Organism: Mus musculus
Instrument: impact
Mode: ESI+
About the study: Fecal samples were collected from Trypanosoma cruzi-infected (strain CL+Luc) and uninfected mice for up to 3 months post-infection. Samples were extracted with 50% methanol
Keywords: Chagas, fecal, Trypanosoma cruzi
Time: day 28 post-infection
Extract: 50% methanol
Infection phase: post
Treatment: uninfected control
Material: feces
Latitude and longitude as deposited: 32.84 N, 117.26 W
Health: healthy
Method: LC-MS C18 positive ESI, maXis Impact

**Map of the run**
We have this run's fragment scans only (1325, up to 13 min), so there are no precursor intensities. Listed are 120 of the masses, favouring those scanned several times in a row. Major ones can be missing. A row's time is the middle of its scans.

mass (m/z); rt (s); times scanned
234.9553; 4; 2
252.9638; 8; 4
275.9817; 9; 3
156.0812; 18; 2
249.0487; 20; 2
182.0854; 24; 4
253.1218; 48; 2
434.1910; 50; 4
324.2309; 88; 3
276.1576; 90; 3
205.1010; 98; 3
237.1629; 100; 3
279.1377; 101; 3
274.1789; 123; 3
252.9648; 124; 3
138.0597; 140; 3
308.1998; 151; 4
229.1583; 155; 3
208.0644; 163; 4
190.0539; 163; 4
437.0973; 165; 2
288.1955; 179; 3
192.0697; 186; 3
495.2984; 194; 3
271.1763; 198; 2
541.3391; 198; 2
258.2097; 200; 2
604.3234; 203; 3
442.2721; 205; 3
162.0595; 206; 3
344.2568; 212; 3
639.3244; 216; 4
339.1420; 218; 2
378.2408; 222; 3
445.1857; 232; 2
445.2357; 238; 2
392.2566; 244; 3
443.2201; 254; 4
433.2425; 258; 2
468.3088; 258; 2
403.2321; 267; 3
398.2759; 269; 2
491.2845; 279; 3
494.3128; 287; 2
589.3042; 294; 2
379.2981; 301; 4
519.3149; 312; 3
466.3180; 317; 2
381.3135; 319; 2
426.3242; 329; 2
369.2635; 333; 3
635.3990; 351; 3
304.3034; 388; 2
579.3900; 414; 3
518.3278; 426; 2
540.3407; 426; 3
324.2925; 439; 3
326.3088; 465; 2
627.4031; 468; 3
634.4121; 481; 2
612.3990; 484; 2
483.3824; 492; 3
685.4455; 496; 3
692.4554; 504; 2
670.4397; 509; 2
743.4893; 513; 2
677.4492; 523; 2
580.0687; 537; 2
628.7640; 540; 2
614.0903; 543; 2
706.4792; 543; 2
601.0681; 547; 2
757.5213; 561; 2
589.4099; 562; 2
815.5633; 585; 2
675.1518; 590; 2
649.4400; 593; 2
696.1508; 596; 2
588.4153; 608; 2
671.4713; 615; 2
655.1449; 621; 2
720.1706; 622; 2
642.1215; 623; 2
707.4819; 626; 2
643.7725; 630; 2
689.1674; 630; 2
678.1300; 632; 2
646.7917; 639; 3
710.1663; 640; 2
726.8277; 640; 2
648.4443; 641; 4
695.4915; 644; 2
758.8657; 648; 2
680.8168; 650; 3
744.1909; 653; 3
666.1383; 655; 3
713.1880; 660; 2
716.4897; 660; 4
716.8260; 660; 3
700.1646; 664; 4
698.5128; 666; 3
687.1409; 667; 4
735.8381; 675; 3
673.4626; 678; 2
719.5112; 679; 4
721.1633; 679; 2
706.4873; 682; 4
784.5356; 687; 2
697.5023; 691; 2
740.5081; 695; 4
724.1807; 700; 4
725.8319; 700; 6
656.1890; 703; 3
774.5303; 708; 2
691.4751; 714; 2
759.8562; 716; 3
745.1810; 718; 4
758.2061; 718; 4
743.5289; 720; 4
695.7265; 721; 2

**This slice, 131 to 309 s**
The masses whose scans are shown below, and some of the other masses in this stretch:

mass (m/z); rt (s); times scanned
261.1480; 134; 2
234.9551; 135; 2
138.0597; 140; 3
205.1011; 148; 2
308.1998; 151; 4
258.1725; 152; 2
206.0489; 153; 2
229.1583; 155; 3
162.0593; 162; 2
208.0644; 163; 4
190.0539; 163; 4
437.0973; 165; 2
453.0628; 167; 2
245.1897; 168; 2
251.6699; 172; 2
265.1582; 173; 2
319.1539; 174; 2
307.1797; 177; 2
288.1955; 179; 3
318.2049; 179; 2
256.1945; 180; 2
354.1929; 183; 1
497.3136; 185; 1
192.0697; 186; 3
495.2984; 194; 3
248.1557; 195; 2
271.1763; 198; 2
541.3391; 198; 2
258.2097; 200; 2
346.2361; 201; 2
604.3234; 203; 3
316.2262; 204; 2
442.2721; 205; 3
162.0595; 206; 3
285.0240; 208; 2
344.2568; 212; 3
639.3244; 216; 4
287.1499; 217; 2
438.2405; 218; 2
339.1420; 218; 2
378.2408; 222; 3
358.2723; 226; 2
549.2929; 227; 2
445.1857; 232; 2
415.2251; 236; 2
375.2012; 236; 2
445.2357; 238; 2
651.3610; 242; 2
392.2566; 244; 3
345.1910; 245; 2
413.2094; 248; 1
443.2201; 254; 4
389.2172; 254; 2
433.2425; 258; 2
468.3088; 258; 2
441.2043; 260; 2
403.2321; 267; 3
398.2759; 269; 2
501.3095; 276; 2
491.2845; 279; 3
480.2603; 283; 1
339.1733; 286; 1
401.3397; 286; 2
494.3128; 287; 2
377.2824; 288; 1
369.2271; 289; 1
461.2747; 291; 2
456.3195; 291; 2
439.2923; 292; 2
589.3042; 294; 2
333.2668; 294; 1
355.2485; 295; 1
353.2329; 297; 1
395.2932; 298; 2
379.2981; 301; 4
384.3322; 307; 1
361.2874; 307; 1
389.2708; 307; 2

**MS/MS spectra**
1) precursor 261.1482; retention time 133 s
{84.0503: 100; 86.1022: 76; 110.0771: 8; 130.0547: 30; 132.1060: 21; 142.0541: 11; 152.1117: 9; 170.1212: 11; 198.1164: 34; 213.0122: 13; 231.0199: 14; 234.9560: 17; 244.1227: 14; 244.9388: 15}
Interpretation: Neutral losses: NH3 to 244.1227, C5H7NO3 to 132.1060.

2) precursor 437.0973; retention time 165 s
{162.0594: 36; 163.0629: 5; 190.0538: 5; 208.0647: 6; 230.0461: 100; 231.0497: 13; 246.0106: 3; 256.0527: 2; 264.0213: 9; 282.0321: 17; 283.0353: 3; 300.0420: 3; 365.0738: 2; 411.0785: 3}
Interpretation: Best ion formula, uncertain: C20H18N2NaO8+. (p = 0.87).
Assigned peaks:
  230.0461: C12H8NO4+

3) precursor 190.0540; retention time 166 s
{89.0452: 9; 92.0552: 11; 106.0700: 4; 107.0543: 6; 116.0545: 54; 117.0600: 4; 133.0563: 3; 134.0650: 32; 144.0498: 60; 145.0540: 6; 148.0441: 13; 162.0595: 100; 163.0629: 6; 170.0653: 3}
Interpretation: Likely metal adduct ion. (p = 0.68)

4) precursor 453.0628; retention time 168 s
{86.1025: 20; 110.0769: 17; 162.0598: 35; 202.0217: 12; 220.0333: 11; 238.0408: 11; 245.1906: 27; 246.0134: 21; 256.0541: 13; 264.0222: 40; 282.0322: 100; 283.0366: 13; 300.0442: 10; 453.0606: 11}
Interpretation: Formula candidates: C18H17N2O10S+, score 0.23.

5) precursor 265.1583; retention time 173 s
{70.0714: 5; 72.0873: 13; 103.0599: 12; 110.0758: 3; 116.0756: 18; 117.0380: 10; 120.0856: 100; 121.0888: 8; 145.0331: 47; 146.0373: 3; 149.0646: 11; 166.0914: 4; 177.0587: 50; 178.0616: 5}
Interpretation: Likely formula C14H20N2O3 ([M+H]+, ion C14H21N2O3+). Much of the strong signal is not assigned to this ion.

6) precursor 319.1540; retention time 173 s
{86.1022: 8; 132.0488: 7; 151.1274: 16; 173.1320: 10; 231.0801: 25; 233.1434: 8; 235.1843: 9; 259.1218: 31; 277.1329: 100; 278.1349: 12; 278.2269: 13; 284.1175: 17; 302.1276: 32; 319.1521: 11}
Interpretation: Best ion formula, uncertain: C14H19N6O3+. A better scan would help confirm this. (p = 0.72).
Assigned peaks:
  319.1521: precursor
  302.1276: C14H16N5O3+ (loss of NH3)
  284.1175: C14H14N5O2+ (loss of H2O + NH3)
  277.1329: C13H17N4O3+ (loss of CH2N2)
  259.1218: C13H15N4O2+ (loss of CH4N2O)

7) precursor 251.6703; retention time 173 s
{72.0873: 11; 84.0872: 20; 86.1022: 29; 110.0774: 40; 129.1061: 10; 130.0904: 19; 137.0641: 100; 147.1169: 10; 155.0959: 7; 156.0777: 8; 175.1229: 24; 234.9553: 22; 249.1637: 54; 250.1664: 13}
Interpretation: Unassigned.

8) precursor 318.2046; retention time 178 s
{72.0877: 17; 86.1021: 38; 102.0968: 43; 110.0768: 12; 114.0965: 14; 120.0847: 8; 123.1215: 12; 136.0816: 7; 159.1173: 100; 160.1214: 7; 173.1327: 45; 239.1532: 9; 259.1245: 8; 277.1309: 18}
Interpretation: Best ion formula, uncertain: C14H28N3O5+. Much of the strong signal is not assigned to this ion.

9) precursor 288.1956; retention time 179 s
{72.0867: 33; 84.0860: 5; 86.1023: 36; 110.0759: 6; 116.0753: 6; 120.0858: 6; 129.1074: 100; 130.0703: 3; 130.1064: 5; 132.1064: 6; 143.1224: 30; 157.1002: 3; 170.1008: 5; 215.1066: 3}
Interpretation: Likely formula C13H25N3O4 ([M+H]+, ion C13H26N3O4+). Much of the strong signal is not assigned to this ion.

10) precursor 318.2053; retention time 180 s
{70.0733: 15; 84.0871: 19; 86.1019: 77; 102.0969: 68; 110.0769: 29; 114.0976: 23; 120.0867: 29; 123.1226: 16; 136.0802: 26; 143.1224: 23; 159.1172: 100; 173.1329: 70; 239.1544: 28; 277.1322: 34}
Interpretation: Best ion formula, uncertain: C14H28N3O5+. Much of the strong signal is not assigned to this ion.

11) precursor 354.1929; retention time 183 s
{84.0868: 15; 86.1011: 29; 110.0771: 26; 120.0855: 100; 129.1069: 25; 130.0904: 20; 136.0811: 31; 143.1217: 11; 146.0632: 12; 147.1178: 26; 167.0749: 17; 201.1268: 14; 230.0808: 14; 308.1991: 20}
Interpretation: Small ions: 147.1178 C11H15+.

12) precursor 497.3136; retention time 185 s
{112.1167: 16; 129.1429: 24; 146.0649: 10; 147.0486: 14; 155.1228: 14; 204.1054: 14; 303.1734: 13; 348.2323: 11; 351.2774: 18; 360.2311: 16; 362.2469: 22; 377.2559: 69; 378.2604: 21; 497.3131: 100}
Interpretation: Best ion formula, uncertain: C28H41N4O4+. (p = 0.54).
Candidates for C28H40N4O4 [M+H]+, with the chance of each:
  0.13 O=C1CC(c2ccc(O)cc2)NCCCNCCCCN(C(=O)CCc2ccc(O)cc2)CCCN1 (in silico)
  0.87 none of these
Assigned peaks:
  497.3131: precursor
  377.2559: C20H33N4O3+
  362.2469: C20H32N3O3+
  360.2311: C20H30N3O3+
  351.2774: C19H35N4O2+
  303.1734: C17H23N2O3+

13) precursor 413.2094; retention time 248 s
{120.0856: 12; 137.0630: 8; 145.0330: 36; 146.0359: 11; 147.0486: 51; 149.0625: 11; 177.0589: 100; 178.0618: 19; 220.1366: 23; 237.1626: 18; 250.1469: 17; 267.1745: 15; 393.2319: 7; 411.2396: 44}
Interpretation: Likely formula C23H28N2O5 ([M+H]+, ion C23H29N2O5+).

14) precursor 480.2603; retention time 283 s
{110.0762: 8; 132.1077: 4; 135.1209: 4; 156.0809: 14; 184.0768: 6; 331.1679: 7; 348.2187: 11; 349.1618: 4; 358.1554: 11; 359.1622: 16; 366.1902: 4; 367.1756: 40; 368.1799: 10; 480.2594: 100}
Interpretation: Best ion formula, uncertain: C23H39NNaO8+. Another ion of the same compound would help confirm this. (p = 0.72).
Assigned peaks:
  480.2594: precursor
  366.1902: C17H29NNaO6+
  184.0768: C12H10NO+
  156.0809: C11H10N+

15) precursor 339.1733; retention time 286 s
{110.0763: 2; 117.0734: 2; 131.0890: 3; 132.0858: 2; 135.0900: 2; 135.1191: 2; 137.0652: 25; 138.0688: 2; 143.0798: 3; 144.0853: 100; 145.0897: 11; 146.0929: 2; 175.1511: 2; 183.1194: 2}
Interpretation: Best ion formula, uncertain: C20H23N2O3+. A better scan would help confirm this. Much of the strong signal is not assigned to this ion.

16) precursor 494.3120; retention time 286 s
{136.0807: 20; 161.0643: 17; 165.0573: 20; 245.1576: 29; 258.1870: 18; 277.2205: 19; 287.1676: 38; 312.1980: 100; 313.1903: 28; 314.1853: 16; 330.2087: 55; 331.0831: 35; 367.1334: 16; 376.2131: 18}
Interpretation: Best ion formula, uncertain: C27H44NO7+. The call may need more than this one scan.

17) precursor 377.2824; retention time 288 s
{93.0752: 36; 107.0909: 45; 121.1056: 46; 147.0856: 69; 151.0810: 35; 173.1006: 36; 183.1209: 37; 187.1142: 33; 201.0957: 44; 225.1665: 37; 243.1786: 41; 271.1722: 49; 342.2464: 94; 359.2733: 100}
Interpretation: Best ion formula, uncertain: C22H37N2O3+. A better scan would help confirm this. Much of the strong signal is not assigned to this ion.

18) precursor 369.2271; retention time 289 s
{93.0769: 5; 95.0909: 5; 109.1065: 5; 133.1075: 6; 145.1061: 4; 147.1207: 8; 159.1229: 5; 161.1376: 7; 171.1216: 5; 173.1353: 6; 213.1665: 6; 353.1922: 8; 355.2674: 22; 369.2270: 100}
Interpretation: Composition C18H34NaO6+; not identified further. Another ion of the same compound would help confirm this.

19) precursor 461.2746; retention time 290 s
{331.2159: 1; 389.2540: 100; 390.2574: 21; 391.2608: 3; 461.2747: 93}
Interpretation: Likely formula C21H42O9 ([M+Na]+, ion C21H42NaO9+). (p = 0.78).
Candidates for C21H42O9 [M+Na]+, with the chance of each:
  0.24 CC(O)COC(C)COC(C)COC(C)COC(C)COC(C)COCCC(=O)O
  0.11 CC(O)COC(C)COC(C)COC(C)COC(C)COC(C)COC(C)C(=O)O (in silico)
  0.65 none of these

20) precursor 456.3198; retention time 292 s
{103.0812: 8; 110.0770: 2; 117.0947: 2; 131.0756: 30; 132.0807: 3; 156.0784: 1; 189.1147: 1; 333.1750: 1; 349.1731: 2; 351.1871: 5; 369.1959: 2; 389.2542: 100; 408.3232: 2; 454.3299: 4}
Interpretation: Appears at about the same time as scan 19, and together they fit one molecule, C21H42O9, as [M+Na]+ there and [M+NH4]+ here. The ion is then C21H46NO9+.

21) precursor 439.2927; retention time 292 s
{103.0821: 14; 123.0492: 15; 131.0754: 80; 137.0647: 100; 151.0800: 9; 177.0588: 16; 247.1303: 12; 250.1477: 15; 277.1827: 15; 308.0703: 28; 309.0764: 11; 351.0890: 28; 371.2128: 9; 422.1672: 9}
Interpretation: Elutes with scan 19, and the two masses fit one molecule, C21H42O9, as [M+Na]+ there and [M+H]+ here. The ion is then C21H43O9+.

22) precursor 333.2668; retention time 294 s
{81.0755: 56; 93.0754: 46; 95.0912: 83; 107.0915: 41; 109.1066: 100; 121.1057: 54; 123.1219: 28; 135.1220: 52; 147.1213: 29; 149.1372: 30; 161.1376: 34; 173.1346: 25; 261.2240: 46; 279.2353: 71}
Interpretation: Likely formula C18H36O5 ([M+H]+, ion C18H37O5+). Much of the strong signal is not assigned to this ion.

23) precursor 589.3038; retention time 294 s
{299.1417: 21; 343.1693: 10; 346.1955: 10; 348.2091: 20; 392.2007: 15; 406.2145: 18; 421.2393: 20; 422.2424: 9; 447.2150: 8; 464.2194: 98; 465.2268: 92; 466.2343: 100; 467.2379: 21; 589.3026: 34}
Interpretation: Likely formula C33H40N4O6 ([M+H]+, ion C33H41N4O6+). (p = 0.87).
Candidates for C33H40N4O6 [M+H]+, with the chance of each:
  0.13 CC=C1C(=CC2=NC(=Cc3[nH]c(CC4NC(=O)C(CC)=C4C)c(C)c3CCC(=O)O)C(CCC(=O)O)=C2C)NC(=O)C1C (in silico)
  0.87 none of these
Assigned peaks:
  466.2343: C26H32N3O5+
  465.2268: C26H31N3O5+•
  464.2194: C26H30N3O5+
  406.2145: C24H28N3O3+
  348.2091: C22H26N3O+
  299.1417: C17H19N2O3+

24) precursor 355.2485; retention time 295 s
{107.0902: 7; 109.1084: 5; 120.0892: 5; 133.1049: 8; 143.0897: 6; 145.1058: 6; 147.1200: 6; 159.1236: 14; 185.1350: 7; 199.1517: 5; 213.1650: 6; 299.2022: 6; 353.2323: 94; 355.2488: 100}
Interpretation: Appears at about the same time as scan 22, and together they fit one molecule, C18H36O5, as [M+H]+ there and [M+Na]+ here. Going by this scan only: Composition C20H35O5+; not identified further. A better scan would help confirm this.

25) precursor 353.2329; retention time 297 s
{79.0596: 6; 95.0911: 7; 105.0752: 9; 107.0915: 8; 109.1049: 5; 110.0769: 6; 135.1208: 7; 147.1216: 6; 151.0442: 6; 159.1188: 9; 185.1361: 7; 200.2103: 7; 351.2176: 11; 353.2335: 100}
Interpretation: Composition C20H33O5+; not identified further. A better scan would help confirm this.

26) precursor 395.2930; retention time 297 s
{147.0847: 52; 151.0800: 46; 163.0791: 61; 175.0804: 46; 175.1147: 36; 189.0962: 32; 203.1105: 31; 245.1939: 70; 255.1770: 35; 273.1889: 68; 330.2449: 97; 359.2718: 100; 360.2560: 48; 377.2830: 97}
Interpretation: Composition C22H39N2O4+; not identified further. A better scan would help confirm this. Much of the strong signal is not assigned to this ion.

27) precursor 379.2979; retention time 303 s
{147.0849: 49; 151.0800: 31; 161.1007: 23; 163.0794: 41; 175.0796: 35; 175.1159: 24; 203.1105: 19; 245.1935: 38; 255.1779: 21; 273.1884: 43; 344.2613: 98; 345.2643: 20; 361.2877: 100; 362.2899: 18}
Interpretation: Best ion formula, uncertain: C22H39N2O3+. A better scan would help confirm this. Much of the strong signal is not assigned to this ion.

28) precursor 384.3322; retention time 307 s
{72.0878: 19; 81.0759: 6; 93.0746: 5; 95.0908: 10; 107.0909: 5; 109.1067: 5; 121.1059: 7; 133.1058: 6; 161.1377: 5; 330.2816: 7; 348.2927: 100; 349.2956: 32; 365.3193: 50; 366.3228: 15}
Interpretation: Best ion formula, uncertain: C22H43N2O3+. The selected precursor is its M+1 isotope peak. (p = 0.73)

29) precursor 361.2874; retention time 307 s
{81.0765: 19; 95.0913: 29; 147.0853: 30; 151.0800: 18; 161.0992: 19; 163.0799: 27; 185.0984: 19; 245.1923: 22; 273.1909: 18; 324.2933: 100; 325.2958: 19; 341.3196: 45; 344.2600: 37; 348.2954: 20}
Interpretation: Composition C22H37N2O2+; not identified further. A better scan would help confirm this. Much of the strong signal is not assigned to this ion.

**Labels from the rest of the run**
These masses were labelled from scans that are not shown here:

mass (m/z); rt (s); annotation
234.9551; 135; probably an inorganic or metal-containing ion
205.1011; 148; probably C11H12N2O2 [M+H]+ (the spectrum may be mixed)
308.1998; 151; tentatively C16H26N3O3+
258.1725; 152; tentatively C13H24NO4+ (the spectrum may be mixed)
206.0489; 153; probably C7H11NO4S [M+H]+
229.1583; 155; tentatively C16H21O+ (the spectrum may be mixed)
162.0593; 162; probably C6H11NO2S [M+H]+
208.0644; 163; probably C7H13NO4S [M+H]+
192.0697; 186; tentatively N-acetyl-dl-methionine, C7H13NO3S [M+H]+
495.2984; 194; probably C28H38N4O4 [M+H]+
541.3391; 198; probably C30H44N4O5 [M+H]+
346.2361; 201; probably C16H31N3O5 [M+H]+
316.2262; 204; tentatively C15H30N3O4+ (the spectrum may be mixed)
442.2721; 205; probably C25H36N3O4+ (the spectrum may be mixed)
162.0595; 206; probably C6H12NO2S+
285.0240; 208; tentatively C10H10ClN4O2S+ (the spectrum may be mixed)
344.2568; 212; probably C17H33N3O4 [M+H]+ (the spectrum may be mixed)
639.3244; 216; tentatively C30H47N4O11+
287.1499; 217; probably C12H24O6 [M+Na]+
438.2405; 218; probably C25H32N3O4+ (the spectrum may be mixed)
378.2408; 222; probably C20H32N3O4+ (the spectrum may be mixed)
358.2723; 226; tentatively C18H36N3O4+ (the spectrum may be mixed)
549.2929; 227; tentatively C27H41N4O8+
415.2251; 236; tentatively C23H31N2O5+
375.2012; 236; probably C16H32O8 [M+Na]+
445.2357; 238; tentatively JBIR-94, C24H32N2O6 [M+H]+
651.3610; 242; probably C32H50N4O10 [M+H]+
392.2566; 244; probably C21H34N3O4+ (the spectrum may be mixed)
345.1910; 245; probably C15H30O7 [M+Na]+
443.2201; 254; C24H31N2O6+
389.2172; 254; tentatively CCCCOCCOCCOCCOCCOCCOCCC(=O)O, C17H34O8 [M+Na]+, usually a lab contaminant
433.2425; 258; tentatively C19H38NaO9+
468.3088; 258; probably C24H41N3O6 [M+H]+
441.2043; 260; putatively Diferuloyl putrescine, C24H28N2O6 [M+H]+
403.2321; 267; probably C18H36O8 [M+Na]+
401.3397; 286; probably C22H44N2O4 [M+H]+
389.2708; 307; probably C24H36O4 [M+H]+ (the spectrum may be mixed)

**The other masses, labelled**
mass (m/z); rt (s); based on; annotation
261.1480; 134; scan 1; unlabelled
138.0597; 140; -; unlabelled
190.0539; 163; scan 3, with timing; probably [M+H-H2O]+ of the molecule that gives 208.0644 (C7H13NO4S)
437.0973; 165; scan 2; tentatively C20H18N2NaO8+
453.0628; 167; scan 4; unlabelled
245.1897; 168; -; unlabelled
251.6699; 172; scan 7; unlabelled
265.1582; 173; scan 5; probably C14H20N2O3 [M+H]+ (the spectrum may be mixed)
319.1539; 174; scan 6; tentatively C14H19N6O3+
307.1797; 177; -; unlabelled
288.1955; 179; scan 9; probably C13H25N3O4 [M+H]+ (the spectrum may be mixed)
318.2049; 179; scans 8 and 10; tentatively C14H28N3O5+ (the spectrum may be mixed)
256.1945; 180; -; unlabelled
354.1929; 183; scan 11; unlabelled
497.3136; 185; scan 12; tentatively C28H41N4O4+
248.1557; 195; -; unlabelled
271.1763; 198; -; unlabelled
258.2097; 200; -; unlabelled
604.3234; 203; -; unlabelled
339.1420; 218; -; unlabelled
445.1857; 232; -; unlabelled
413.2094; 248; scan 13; probably C23H28N2O5 [M+H]+
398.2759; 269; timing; probably [M+NH4]+ of the molecule that gives 403.2321 (C18H36O8)
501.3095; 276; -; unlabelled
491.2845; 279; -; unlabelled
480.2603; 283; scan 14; tentatively C23H39NNaO8+
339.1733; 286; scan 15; tentatively C20H23N2O3+ (the spectrum may be mixed)
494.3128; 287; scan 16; tentatively C27H44NO7+
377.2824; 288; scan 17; tentatively C22H37N2O3+ (the spectrum may be mixed)
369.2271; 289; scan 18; probably C18H34NaO6+
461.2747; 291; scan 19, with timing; probably [M+Na]+ of the molecule that gives 456.3195 (C21H42O9)
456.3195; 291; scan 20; probably C21H42O9 [M+NH4]+
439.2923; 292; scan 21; tentatively C21H43O9+ (the spectrum may be mixed)
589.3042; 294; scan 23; probably C33H40N4O6 [M+H]+
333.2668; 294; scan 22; probably C18H36O5 [M+H]+ (the spectrum may be mixed)
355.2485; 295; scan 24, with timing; probably C20H35O5+, though it may just be [M+Na]+ of the molecule that gives 333.2668 (C18H36O5)
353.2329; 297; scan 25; probably C20H33O5+
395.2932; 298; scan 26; probably C22H39N2O4+ (the spectrum may be mixed)
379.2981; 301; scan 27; tentatively C22H39N2O3+ (the spectrum may be mixed)
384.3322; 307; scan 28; perhaps an isotope peak of C22H43N2O3+
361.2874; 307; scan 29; probably C22H37N2O2+ (the spectrum may be mixed)

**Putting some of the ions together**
- At 163 s, 2 masses probably come from one molecule, C7H13NO4S: 208.0644 [M+H]+ and 190.0539 [M+H-H2O]+.
- At 267 s, 2 masses probably come from one molecule, C18H36O8: 403.2321 [M+Na]+ and 398.2759 [M+NH4]+.
- At 291 s, 2 masses probably come from one molecule, C21H42O9: 456.3195 [M+NH4]+ and 461.2747 [M+Na]+.